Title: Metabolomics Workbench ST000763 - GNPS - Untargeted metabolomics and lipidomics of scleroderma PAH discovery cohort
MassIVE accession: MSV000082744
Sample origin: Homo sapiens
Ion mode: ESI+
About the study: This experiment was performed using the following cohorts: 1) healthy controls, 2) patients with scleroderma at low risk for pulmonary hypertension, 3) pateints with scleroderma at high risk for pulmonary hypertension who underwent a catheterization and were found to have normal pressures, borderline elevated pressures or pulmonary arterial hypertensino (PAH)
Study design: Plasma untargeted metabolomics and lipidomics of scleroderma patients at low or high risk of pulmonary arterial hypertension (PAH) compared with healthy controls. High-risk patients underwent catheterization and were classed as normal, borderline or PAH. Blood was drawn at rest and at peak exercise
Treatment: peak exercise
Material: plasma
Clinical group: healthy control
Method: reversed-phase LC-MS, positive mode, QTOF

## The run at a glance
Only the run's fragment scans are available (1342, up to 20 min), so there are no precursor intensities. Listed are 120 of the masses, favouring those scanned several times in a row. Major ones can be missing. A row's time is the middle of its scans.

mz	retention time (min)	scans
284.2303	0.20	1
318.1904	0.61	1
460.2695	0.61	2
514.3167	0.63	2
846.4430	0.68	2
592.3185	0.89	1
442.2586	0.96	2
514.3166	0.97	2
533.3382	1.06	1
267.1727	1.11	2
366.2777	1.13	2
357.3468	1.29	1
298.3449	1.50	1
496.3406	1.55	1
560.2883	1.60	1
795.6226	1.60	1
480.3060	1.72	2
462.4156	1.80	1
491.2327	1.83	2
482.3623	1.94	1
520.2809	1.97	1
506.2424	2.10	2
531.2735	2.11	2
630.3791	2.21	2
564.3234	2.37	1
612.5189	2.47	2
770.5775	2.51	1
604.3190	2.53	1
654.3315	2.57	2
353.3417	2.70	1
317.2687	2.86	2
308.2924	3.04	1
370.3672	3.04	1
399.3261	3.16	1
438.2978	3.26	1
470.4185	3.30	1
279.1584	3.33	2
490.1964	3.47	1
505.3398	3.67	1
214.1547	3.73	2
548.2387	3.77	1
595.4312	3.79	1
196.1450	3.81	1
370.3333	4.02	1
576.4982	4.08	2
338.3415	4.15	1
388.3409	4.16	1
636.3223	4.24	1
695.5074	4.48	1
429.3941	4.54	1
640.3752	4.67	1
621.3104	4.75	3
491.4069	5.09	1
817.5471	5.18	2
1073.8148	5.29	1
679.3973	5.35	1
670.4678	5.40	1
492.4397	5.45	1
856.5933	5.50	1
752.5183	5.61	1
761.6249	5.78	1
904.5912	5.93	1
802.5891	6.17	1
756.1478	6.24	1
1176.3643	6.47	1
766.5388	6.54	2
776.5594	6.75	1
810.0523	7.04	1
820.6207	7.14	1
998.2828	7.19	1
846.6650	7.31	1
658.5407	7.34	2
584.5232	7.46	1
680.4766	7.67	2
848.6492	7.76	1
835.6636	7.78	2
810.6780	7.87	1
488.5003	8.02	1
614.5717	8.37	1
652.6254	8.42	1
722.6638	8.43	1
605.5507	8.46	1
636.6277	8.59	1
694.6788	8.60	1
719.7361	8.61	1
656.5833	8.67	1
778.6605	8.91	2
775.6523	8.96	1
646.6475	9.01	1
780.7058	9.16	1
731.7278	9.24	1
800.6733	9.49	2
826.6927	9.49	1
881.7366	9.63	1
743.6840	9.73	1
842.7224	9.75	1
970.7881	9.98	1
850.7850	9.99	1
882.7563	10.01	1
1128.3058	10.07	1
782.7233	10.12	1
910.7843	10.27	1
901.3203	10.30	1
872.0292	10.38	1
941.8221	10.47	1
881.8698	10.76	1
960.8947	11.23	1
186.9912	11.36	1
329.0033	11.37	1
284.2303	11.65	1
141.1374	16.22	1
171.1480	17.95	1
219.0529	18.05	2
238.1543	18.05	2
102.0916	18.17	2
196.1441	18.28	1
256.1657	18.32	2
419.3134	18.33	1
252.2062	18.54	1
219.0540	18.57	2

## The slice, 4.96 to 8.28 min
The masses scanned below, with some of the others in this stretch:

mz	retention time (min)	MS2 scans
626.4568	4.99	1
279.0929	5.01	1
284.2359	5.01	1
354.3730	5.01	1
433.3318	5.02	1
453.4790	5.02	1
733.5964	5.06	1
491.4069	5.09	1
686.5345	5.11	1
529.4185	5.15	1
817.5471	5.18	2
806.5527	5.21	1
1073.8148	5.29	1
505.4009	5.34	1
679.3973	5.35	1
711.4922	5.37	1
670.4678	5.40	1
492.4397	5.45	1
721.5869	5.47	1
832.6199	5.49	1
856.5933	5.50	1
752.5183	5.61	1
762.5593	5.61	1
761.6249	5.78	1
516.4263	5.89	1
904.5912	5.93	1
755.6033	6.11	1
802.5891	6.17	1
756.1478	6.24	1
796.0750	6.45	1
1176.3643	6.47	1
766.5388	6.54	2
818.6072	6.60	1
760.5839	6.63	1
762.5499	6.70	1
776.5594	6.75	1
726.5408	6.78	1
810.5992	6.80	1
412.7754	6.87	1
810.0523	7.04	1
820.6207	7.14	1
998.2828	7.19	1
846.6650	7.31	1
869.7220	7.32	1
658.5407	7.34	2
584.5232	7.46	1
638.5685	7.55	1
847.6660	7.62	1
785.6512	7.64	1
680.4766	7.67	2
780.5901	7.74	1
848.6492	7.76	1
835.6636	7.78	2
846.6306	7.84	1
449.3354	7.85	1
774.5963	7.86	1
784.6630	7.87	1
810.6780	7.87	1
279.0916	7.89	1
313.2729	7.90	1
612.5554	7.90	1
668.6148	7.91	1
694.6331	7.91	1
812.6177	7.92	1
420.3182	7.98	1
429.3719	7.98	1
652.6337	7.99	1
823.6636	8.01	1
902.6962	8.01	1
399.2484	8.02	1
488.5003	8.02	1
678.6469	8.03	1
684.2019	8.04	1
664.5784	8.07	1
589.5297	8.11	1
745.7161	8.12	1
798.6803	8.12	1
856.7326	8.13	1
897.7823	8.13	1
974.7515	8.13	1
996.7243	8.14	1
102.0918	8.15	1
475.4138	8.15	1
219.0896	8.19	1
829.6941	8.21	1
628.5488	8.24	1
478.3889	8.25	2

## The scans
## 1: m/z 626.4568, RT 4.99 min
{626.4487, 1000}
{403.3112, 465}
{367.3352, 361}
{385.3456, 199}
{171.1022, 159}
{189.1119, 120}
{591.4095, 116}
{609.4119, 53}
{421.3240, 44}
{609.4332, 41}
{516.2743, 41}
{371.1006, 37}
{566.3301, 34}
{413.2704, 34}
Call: Fragments with one fitting formula: 171.1022 C9H15O3+. Ranked ion formulas (unconfirmed): C34H64N3O5S+, score 0.35. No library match.

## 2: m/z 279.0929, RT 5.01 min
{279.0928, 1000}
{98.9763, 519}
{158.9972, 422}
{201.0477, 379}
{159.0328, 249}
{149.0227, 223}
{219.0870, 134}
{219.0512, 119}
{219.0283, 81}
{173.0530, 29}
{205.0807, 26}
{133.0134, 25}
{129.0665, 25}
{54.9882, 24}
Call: The ion is C18H16OP+. Much of the strong signal is not assigned to this ion.

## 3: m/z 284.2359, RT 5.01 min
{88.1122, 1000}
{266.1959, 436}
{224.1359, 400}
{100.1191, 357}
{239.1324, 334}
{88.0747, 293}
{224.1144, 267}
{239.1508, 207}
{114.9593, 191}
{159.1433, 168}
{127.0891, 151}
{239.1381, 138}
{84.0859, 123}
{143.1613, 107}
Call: Fragments with one fitting formula: 88.1122 C5H14N+. No confident formula. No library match.

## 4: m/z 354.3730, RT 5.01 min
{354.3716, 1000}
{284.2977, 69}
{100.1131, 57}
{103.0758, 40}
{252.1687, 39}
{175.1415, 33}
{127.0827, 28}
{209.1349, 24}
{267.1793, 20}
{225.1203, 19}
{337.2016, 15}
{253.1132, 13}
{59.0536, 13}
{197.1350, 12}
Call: Tentative composition C23H48NO+.

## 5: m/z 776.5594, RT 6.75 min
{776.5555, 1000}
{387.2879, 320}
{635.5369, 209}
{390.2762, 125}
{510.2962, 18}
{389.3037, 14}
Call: Likely formula C45H78NO7P ([M+H]+, ion C45H79NO7P+).
Peak assignments:
  776.5555 = C45H79NO7P+ precursor
  510.2962 = C27H45NO6P+
  390.2762 = C20H41NO4P+
  389.3037 = C25H41O3+
  387.2879 = C25H39O3+

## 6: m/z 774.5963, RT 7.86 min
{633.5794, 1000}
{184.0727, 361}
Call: The ion is C43H85NO8P+.
Peak assignments:
  633.5794 = C41H77O4+
  184.0727 = C5H15NO4P+

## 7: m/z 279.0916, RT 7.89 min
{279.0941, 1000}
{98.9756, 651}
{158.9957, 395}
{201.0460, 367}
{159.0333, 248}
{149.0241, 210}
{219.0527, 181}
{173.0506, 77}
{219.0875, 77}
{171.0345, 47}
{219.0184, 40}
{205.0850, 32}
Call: Reads as metal adduct ion.

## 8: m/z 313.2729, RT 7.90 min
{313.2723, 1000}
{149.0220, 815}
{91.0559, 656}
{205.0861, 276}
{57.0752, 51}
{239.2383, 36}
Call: The ion is C19H37O3+. May be an in-source fragment.

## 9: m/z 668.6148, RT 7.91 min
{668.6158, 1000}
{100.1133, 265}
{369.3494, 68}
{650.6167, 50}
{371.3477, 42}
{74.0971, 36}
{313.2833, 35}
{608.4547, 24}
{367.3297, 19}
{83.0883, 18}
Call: Tentative composition C41H82NO5+. This scan alone may not settle the call.

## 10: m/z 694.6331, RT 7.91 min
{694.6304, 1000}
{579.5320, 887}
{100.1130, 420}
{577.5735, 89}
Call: Tentative composition C43H84NO5+.
Peak assignments:
  694.6304 = C43H84NO5+ precursor
  579.5320 = C37H71O4+
  577.5735 = C42H73+
  100.1130 = C6H14N+

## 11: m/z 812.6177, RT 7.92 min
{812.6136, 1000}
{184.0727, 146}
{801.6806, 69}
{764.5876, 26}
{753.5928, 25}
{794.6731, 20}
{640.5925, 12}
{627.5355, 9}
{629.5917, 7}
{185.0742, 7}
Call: [M+H]+ of PC 38:3, C46H86NO8P.
Peak assignments:
  812.6136 = C46H87NO8P+ precursor
  627.5355 = C41H71O4+
  184.0727 = C5H15NO4P+

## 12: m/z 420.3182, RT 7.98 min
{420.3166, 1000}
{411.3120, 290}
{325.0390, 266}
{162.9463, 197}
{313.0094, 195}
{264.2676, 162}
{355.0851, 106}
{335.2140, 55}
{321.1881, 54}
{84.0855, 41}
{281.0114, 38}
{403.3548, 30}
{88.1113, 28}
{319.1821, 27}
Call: Fragments with one fitting formula: 88.1113 C5H14N+. No confident formula. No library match.

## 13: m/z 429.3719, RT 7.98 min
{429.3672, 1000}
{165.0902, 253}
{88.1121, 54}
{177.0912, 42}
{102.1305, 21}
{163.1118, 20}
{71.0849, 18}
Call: Fragments with one fitting formula: 88.1121 C5H14N+, 71.0849 C5H11+. No confident formula. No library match.

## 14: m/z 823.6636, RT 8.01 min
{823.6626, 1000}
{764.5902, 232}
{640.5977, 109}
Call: [M+Na]+ of SM 41:1;O2, C46H93N2O6P.
Peak assignments:
  823.6626 = C46H93N2NaO6P+ precursor
  764.5902 = C43H84NNaO6P+ (loss of C3H9N)

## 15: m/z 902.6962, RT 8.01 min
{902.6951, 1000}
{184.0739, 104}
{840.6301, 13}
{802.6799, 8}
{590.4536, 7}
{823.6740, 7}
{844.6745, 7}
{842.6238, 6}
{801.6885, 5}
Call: Tentative composition C54H97NO7P+.
Peak assignments:
  902.6951 = C54H97NO7P+ precursor
  840.6301 = C51H87NO6P+
  823.6740 = C53H92O4P+ (loss of CH5NO3)
  802.6799 = C50H93NO4P+
  801.6885 = C51H94O4P+
  590.4536 = C32H65NO6P+
  184.0739 = C5H15NO4P+

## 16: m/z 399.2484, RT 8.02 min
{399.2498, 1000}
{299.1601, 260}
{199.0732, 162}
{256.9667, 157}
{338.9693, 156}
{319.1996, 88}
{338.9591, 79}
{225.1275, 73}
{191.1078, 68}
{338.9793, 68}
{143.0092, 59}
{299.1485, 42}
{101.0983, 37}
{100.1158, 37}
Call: [M+H]+ of C18H39O7P; probably Tri(butoxyethyl)phosphate, CCCCOCCOP(=O)(OCCOCCCC)OCCOCCCC or a near isomer.

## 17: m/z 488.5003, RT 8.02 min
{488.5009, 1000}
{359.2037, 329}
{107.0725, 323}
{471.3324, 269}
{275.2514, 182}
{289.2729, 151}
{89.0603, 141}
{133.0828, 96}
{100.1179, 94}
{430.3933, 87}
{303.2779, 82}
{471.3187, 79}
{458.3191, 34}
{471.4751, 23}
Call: Tentative composition C30H66NO3+.

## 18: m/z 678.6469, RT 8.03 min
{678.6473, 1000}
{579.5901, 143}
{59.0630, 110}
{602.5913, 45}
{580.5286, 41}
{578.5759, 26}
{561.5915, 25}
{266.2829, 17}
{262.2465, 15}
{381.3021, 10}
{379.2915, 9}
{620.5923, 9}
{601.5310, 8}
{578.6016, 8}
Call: Reads as inorganic or metal-containing ion. This scan alone may not settle the call.

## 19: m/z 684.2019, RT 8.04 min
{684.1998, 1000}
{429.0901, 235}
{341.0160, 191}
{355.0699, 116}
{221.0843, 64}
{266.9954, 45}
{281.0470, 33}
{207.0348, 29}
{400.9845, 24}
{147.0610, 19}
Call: Reads as siloxane background ion.

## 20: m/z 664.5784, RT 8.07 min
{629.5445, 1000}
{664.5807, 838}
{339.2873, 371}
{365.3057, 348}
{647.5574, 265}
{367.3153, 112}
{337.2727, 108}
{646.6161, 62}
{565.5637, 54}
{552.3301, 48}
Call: Tentative composition C41H76NO5+. What was isolated is the M+2 isotope of that ion.

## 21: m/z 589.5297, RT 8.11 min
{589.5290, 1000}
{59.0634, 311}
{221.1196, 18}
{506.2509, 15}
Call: The ion is C37H69N2O3+. Another ion of the same compound would help confirm this.

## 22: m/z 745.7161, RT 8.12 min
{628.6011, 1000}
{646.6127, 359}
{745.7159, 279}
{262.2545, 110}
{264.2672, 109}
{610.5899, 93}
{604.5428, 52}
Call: Ranked ion formulas (unconfirmed): C48H93N2O3+, score 0.62. If C48H93N2O3+: assigned product ions: 646.6127 C42H80NO3+, 628.6011 C42H78NO2+, 264.2672 C18H34N+, 262.2545 C18H32N+. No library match.

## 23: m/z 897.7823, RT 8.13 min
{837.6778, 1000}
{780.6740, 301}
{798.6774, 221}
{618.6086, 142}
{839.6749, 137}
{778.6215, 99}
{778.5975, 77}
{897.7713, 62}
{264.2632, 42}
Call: Tentative composition C53H105N2O8+.

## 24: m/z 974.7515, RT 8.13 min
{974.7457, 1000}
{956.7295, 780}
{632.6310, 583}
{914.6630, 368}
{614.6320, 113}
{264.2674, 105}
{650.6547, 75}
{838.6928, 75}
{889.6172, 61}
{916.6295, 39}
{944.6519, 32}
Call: The ion is C54H104NO13+. This scan alone may not settle the call.

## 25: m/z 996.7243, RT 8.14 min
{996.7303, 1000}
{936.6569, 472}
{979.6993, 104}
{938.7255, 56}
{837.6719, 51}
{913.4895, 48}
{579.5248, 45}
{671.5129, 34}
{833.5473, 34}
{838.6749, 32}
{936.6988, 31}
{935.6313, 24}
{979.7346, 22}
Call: A weak lead: Hex2Cer 42:1;O2, C54H103NO13, [M+Na]+. Another ion of the same compound would help confirm this.
Peak assignments:
  996.7303 = C54H103NNaO13+ precursor
  837.6719 = C46H93O12+
  671.5129 = C38H71O9+

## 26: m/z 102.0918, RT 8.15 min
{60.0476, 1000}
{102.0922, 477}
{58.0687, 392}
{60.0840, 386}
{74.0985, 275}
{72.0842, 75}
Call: Tentative composition C5H12NO+.

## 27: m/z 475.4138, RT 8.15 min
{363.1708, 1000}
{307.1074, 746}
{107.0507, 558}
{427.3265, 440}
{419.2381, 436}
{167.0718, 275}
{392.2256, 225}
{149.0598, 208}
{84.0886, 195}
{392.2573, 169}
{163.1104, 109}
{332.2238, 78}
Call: The ion is C31H55O3+. This scan alone may not settle the call.

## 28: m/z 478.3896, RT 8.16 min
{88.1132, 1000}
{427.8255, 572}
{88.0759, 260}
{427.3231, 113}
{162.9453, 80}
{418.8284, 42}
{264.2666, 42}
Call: Fragments with one fitting formula: 88.1132 C5H14N+, 88.0759 C4H10NO+. No confident formula. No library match.

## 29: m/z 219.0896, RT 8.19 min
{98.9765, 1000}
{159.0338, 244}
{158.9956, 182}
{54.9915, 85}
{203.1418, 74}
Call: Reads as metal adduct ion.

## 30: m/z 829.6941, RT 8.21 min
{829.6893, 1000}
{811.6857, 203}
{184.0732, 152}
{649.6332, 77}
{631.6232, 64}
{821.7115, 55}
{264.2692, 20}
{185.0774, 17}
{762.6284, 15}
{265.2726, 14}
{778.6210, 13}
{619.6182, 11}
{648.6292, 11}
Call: Mass differences fit H2O to 811.6857, C6H12O6 to 649.6332. No confident formula. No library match.

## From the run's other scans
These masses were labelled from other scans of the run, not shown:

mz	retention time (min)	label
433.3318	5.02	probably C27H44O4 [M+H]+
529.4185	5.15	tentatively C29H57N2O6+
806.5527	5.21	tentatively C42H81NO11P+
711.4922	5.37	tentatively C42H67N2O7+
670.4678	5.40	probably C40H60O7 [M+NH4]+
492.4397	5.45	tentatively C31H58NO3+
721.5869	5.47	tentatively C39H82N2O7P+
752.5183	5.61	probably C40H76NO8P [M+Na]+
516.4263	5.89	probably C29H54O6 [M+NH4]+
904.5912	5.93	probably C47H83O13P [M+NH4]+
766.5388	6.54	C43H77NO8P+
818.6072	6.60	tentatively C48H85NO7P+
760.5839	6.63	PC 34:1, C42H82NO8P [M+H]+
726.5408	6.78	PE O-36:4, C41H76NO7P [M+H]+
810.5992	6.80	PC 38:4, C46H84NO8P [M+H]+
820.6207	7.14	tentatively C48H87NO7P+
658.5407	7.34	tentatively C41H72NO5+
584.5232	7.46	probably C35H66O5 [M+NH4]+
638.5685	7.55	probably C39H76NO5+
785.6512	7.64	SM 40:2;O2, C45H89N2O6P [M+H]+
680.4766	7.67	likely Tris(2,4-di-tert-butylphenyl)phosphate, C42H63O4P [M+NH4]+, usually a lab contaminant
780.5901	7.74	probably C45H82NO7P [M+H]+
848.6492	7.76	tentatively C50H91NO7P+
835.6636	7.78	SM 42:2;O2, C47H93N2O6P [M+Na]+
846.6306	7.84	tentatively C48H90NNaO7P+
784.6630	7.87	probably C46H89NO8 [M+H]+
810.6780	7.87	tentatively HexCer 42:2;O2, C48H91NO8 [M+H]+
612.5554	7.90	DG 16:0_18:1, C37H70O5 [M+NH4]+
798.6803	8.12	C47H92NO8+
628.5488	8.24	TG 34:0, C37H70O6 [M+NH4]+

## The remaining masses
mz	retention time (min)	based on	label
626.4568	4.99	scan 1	no label
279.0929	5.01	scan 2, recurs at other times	probably C18H16OP+ (the spectrum may be mixed) (perhaps background, or a peak's tail)
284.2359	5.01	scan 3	no label
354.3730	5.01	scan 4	tentatively C23H48NO+
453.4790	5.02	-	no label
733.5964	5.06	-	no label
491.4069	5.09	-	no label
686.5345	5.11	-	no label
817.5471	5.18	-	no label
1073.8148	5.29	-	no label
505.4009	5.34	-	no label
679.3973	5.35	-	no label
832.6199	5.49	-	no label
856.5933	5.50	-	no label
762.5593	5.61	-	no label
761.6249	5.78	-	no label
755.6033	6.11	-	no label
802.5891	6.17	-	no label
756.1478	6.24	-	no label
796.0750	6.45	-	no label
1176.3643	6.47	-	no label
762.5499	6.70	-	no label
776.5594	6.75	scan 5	probably C45H78NO7P [M+H]+
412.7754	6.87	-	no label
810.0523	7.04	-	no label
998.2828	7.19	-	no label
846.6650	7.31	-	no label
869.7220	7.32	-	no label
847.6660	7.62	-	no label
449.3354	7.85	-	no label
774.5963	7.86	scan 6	C43H85NO8P+
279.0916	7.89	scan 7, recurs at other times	probably a metal adduct ion (perhaps background, or a peak's tail)
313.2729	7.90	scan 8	probably C19H37O3+
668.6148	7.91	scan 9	tentatively C41H82NO5+
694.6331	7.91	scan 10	tentatively C43H84NO5+
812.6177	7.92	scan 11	PC 38:3, C46H86NO8P [M+H]+
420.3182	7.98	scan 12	no label
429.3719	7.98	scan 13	no label
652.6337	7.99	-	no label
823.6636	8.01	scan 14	SM 41:1;O2, C46H93N2O6P [M+Na]+
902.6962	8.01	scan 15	tentatively C54H97NO7P+
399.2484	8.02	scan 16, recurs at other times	likely Tri(butoxyethyl)phosphate or an isomer, C18H39O7P [M+H]+, usually a lab contaminant (perhaps background, or a peak's tail)
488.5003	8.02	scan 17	tentatively C30H66NO3+
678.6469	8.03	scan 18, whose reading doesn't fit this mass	no label
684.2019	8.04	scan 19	probably a siloxane background ion
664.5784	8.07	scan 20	perhaps an isotope peak of C41H76NO5+
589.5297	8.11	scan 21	probably C37H69N2O3+
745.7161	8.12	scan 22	no label
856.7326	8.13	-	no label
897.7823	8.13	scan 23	tentatively C53H105N2O8+
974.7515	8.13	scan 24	probably C54H104NO13+
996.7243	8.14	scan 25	tentatively Hex2Cer 42:1;O2, C54H103NO13 [M+Na]+
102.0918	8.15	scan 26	tentatively C5H12NO+
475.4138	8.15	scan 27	probably C31H55O3+
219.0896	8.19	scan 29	probably a metal adduct ion
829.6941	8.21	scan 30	no label
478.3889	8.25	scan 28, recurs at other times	no label (perhaps background, or a peak's tail)